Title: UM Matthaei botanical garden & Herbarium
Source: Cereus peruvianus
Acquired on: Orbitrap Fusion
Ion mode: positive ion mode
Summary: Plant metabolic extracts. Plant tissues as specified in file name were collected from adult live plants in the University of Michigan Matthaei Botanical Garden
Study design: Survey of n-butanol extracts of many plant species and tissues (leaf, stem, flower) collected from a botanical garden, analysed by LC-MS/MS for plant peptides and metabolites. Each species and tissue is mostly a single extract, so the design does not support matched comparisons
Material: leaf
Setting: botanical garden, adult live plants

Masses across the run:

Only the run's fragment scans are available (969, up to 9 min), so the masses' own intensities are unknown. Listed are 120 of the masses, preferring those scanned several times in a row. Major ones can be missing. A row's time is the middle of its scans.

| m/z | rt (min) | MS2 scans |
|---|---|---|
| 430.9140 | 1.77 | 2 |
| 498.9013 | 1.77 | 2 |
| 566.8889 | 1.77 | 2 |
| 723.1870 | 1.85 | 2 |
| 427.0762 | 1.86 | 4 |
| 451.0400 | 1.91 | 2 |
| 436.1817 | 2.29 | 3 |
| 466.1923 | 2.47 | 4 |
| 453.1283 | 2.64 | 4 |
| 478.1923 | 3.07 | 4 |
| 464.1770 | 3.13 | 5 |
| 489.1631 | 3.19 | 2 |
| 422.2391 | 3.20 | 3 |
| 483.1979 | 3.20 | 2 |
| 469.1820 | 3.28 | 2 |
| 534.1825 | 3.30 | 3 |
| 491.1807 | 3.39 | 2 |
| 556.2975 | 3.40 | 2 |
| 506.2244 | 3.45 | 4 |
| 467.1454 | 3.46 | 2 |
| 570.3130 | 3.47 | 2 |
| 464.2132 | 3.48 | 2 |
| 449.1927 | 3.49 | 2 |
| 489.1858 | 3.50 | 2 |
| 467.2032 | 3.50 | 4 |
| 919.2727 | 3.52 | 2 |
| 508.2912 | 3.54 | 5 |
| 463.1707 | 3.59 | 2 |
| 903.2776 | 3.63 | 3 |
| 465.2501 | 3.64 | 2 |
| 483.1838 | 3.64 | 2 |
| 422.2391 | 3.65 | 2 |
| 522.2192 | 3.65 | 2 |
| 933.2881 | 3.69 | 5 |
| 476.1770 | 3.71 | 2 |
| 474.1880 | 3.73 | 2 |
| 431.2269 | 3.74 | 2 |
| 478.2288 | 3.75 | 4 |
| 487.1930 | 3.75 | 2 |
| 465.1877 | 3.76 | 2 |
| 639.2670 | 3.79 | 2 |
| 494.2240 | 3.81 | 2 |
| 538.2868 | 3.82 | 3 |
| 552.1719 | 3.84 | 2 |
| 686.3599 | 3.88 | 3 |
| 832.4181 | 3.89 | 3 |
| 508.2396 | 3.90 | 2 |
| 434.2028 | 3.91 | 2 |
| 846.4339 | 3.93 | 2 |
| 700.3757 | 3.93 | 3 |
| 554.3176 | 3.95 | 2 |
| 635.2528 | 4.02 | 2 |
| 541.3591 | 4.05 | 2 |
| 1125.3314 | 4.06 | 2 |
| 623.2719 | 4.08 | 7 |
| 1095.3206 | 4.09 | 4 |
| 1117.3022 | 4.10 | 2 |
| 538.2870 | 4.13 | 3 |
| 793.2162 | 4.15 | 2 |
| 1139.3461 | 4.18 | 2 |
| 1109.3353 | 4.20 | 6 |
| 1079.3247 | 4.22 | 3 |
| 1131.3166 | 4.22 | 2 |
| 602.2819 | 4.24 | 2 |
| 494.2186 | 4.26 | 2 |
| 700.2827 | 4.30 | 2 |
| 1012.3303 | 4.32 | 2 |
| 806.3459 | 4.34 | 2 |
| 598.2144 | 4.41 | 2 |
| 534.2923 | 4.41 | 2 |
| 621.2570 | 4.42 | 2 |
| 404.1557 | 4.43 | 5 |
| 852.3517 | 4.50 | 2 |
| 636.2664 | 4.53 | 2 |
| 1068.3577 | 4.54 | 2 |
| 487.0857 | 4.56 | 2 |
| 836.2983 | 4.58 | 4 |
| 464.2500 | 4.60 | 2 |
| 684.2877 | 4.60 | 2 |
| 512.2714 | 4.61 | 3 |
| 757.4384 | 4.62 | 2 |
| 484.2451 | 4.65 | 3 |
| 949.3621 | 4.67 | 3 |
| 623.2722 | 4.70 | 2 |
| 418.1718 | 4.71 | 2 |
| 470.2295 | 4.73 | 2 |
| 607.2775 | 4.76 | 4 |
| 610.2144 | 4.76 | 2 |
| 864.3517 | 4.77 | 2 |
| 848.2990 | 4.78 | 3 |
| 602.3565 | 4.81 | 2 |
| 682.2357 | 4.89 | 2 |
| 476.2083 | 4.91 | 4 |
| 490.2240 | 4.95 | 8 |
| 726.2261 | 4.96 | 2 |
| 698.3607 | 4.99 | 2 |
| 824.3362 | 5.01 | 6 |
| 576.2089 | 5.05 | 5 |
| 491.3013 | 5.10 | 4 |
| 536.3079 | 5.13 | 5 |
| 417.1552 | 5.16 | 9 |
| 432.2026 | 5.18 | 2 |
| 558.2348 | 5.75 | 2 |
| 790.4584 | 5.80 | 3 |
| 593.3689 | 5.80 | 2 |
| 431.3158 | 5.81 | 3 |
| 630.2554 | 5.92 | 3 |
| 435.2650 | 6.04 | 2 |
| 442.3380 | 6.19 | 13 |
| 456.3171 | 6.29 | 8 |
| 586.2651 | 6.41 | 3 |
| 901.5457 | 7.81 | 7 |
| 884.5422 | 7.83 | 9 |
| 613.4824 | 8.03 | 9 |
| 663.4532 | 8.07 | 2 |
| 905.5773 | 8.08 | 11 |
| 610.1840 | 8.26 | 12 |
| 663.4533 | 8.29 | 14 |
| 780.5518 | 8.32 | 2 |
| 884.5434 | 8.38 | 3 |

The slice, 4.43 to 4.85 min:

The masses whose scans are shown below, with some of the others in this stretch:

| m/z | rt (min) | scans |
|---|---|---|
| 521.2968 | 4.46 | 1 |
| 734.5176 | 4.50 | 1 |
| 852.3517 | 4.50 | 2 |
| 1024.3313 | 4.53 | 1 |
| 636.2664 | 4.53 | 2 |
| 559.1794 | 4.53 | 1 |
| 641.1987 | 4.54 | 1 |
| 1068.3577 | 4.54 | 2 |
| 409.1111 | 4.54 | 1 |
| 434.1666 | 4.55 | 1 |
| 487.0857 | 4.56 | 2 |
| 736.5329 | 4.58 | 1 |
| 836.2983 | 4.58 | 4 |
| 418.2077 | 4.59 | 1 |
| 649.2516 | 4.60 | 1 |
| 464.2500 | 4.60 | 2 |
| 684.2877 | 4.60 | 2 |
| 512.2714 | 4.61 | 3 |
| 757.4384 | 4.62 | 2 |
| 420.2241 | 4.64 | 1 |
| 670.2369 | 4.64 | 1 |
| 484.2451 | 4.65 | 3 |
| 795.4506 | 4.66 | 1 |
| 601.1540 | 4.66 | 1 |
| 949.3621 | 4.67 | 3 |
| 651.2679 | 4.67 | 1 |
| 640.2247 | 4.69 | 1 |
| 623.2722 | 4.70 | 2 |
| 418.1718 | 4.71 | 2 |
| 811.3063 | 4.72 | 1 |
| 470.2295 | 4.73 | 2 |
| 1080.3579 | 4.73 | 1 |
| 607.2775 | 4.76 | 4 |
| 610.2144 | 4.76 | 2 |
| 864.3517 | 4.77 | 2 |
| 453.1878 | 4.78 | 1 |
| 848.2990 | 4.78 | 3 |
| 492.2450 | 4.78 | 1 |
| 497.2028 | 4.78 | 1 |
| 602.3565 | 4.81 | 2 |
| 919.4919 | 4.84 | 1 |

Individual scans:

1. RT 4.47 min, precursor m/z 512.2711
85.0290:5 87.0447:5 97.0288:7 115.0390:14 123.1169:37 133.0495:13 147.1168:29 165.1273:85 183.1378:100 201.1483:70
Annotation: Likely formula C22H38O12 ([M+NH4]+, ion C22H42NO12+).

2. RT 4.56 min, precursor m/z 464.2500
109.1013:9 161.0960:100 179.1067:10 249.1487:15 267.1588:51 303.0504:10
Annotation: Best ion formula, uncertain: C21H38NO10+. A better scan would help confirm this.

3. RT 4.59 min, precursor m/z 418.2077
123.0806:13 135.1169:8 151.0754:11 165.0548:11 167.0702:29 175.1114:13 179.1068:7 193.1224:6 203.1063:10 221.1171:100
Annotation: Peaks explained: 221.1171 C13H17O3+, 175.1114 C12H15O+, 167.0702 C9H11O3+. Likely formula C19H28O9 ([M+NH4]+, ion C19H32NO9+).

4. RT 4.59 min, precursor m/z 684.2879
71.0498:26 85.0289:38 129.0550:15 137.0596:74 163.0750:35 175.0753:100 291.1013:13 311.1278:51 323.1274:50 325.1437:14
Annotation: Assigned product ions: 175.0753 C11H11O2+, 137.0596 C8H9O2+. Likely formula C32H42O15 ([M+NH4]+, ion C32H46NO15+). Class: 2-arylbenzofuran flavonoids.
Possible structures for C32H42O15 [M+NH4]+ (probability):
- COc1cc(C2Oc3c(OC)cc(C=CCOC4OC(COC5OC(C)C(O)C(O)C5O)C(O)C(O)C4O)cc3C2CO)ccc1O (in silico): 0.06
- COc1cc(C2Oc3c(OC)cc(C=CCOC4OC(CO)C(O)C(O)C4O)cc3C2COC2OC(C)C(O)C(O)C2O)ccc1O (in silico): 0.04
- other: 0.90

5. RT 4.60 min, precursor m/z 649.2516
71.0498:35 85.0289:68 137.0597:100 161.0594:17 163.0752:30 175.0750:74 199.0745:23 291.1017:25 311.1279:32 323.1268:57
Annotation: Appears at about the same time as scan 4, and together they fit one molecule, C32H42O15, as [M+NH4]+ there and [M+H-H2O]+ here. That would make the ion C32H41O14+.

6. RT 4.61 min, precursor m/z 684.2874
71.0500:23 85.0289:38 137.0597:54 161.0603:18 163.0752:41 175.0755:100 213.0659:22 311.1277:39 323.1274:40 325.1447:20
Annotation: Likely formula C32H42O15 ([M+NH4]+, ion C32H46NO15+).
Possible structures for C32H42O15 [M+NH4]+ (probability):
- COc1cc(C2Oc3c(OC)cc(C=CCOC4OC(COC5OC(C)C(O)C(O)C5O)C(O)C(O)C4O)cc3C2CO)ccc1O (in silico): 0.06
- COc1cc(C2Oc3c(OC)cc(C=CCOC4OC(CO)C(O)C(O)C4O)cc3C2COC2OC(C)C(O)C(O)C2O)ccc1O (in silico): 0.04
- other: 0.90

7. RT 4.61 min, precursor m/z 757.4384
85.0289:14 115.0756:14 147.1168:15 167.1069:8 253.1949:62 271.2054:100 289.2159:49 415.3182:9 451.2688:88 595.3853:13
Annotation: Likely formula C39H64O14 ([M+H]+, ion C39H65O14+).

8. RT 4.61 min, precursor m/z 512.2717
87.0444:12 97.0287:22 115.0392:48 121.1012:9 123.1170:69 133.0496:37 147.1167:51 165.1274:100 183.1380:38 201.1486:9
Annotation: Likely formula C22H38O12 ([M+NH4]+, ion C22H42NO12+).

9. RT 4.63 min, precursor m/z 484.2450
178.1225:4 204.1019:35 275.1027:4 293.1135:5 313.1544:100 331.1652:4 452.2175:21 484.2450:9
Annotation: The ion is C26H34N3O6+.

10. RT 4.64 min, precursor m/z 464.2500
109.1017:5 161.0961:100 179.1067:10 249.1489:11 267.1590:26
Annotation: Likely formula C21H34O10 ([M+NH4]+, ion C21H38NO10+). A better scan would help confirm this.

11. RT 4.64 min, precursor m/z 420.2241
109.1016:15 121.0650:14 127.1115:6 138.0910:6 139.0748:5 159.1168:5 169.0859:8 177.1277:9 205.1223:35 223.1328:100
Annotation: Best ion formula, uncertain: C19H34NO9+. Another ion of the same compound would help confirm this.

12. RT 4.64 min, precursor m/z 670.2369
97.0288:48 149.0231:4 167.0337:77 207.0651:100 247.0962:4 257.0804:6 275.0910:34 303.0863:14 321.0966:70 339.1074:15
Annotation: Likely formula C30H36O16 ([M+NH4]+, ion C30H40NO16+).

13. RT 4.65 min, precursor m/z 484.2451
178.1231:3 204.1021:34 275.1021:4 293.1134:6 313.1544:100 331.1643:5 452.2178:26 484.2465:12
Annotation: The ion is C26H34N3O6+.

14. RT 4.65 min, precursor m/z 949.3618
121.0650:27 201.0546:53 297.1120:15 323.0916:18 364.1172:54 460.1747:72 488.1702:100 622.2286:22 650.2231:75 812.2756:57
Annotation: By mass alone: 121.0650 C8H9O+. Formula: undetermined. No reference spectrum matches.

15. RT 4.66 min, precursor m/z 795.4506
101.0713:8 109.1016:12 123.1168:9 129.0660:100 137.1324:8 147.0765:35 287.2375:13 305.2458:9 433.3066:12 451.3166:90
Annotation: By mass alone: 147.0765 C5H11N2O3+, 129.0660 C5H9N2O2+, 123.1168 C9H15+, 109.1016 C8H13+, 101.0713 C4H9N2O+. Formula: undetermined. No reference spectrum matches.

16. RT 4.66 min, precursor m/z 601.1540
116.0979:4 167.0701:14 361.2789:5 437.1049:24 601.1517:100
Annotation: The ion is C27H30NaO14+.

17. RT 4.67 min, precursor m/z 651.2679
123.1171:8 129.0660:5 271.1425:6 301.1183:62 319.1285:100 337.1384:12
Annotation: Best ion formula, uncertain: C33H39N4O10+. A better scan would help confirm this.

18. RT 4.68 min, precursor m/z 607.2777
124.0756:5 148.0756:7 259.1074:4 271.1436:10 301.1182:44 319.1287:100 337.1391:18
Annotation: Assigned product ions: 319.1287 C16H19N2O5+, 301.1182 C16H17N2O4+. Best ion formula, uncertain: C32H39N4O8+.

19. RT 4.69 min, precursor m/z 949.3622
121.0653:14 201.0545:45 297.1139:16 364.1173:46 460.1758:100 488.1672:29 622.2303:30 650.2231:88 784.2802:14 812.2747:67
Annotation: By mass alone: 121.0653 C8H9O+. Formula: undetermined. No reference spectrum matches.

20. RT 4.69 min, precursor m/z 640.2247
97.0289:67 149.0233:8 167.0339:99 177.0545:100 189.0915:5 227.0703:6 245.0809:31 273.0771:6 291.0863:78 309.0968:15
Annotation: Likely formula C29H34O15 ([M+NH4]+, ion C29H38NO15+). A better scan would help confirm this.

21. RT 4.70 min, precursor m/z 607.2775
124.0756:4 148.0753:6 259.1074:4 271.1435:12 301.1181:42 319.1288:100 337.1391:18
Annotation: Best ion formula, uncertain: C32H39N4O8+.

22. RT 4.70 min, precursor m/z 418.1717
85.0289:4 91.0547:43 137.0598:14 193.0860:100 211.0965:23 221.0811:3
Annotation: Likely formula C18H24O10 ([M+NH4]+, ion C18H28NO10+).

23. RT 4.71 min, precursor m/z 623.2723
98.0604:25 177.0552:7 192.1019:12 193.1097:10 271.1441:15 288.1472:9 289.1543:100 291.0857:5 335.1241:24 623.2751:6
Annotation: Likely formula C32H38N4O9 ([M+H]+, ion C32H39N4O9+). A better scan would help confirm this.

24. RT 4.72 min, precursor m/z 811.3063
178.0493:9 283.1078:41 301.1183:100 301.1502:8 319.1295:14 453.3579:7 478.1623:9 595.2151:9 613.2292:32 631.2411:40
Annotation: Precursor loses C6H12O6 to 631.2411. Best ion formula, uncertain: C39H47N4O15+.

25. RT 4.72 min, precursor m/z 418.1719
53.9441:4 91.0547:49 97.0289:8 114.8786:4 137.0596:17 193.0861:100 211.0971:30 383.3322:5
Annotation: Fragment formulas: 211.0971 C11H15O4+, 193.0861 C11H13O3+, 91.0547 C7H7+. Likely formula C18H24O10 ([M+NH4]+, ion C18H28NO10+).

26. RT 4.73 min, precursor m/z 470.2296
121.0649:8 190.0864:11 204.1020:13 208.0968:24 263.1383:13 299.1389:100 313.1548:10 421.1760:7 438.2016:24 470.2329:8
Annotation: Assigned ions: 438.2016 C24H28N3O5+, 299.1389 C17H19N2O3+, 208.0968 C11H14NO3+. Likely formula C25H31N3O6 ([M+H]+, ion C25H32N3O6+).

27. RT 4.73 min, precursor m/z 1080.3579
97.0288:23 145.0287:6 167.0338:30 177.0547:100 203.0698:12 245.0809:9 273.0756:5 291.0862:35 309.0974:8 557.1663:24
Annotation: Best ion formula, uncertain: C49H62NO26+. Another ion of the same compound would help confirm this.

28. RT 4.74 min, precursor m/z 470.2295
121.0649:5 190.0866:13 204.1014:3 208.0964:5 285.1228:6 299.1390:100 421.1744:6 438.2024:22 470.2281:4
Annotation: Precursor loses CH4O to 438.2024. Assigned ions: 438.2024 C24H28N3O5+, 299.1390 C17H19N2O3+, 190.0866 C11H12NO2+. Likely formula C25H31N3O6 ([M+H]+, ion C25H32N3O6+).

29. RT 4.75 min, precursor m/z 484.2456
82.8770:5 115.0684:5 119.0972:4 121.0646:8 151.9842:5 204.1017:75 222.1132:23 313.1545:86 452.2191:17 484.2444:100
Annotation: Fragment formulas: 313.1545 C18H21N2O3+, 204.1017 C12H14NO2+. The ion is C26H34N3O6+.

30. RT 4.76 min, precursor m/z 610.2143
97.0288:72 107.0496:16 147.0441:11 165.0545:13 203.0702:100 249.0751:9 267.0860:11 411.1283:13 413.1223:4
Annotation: Likely formula C28H32O14 ([M+NH4]+, ion C28H36NO14+).

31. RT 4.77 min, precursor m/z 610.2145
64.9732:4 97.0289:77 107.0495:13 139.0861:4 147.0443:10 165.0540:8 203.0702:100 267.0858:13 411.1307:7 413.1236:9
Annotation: Likely formula C28H32O14 ([M+NH4]+, ion C28H36NO14+).

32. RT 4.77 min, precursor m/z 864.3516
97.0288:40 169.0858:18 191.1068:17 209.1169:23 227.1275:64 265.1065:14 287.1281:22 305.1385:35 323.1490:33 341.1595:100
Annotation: By mass alone: 97.0288 C5H5O2+. Formula: undetermined. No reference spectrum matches.

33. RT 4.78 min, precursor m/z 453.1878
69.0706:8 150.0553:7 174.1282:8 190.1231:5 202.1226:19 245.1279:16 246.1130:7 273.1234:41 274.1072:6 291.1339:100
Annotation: Precursor loses C6H10O5 to 291.1339, C6H12O6 to 273.1234. Fragment formulas: 291.1339 C15H19N2O4+, 273.1234 C15H17N2O3+, 245.1279 C14H17N2O2+, 202.1226 C13H16NO+, 174.1282 C12H16N+, 69.0706 C5H9+. Best ion formula, uncertain: C21H29N2O9+.

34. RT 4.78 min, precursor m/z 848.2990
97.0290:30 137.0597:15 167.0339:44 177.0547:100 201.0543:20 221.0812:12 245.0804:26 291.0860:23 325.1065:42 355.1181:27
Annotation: Best ion formula, uncertain: C38H51NNaO19+. Another ion of the same compound would help confirm this.

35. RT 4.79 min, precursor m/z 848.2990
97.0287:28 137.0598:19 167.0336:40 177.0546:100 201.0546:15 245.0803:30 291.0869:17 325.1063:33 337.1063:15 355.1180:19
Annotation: Best ion formula, uncertain: C38H51NNaO19+. Another ion of the same compound would help confirm this.

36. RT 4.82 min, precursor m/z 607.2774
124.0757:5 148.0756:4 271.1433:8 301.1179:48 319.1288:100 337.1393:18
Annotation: Assigned ions: 337.1393 C16H21N2O6+, 319.1288 C16H19N2O5+, 301.1179 C16H17N2O4+, 271.1433 C16H19N2O2+. Best ion formula, uncertain: C32H39N4O8+.

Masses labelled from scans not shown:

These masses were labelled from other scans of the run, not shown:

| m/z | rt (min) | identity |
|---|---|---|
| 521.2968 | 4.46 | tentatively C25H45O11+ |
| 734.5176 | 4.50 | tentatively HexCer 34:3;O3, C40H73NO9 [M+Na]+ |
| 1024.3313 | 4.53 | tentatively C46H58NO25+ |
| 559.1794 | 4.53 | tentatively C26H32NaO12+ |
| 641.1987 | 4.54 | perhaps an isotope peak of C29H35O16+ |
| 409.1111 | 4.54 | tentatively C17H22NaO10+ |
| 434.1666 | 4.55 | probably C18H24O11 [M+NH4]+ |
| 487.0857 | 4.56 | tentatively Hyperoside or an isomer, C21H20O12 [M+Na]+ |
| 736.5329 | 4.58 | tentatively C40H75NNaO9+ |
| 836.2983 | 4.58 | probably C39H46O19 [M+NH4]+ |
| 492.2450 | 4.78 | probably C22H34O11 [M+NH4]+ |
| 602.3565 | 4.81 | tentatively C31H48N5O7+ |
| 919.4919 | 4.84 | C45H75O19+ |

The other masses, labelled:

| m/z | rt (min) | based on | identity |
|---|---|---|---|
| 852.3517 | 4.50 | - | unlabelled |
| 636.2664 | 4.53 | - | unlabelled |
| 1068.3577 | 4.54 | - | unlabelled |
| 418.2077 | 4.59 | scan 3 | probably C19H28O9 [M+NH4]+ |
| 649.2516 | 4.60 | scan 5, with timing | probably [M+H-H2O]+ of the molecule that gives 684.2877 (C32H42O15) |
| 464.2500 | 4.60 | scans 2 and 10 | probably C21H34O10 [M+NH4]+ |
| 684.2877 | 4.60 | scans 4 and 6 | probably C32H42O15 [M+NH4]+ |
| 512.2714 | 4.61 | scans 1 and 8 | probably C22H38O12 [M+NH4]+ |
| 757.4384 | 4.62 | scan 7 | probably C39H64O14 [M+H]+ |
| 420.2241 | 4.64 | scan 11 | tentatively C19H34NO9+ |
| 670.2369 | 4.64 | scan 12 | probably C30H36O16 [M+NH4]+ |
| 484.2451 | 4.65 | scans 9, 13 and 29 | C26H34N3O6+ |
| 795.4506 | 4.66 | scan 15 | unlabelled |
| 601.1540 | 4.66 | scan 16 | C27H30NaO14+ |
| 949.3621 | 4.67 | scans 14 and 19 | unlabelled |
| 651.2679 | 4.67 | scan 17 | tentatively C33H39N4O10+ |
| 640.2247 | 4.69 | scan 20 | probably C29H34O15 [M+NH4]+ |
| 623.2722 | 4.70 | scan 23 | probably C32H38N4O9 [M+H]+ |
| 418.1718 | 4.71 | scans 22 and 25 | probably C18H24O10 [M+NH4]+ |
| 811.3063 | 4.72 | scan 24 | tentatively C39H47N4O15+ |
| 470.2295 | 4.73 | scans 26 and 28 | probably C25H31N3O6 [M+H]+ |
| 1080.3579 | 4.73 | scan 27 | tentatively C49H62NO26+ |
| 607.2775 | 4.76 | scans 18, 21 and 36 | tentatively C32H39N4O8+ |
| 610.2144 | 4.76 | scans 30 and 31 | probably C28H32O14 [M+NH4]+ |
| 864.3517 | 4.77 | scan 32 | unlabelled |
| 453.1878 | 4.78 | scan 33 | tentatively C21H29N2O9+ |
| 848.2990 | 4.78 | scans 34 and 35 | tentatively C38H51NNaO19+ |
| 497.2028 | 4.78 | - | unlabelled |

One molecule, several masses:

- At 4.60 min, 2 masses probably come from one molecule, C32H42O15: 684.2877 [M+NH4]+ and 649.2516 [M+H-H2O]+.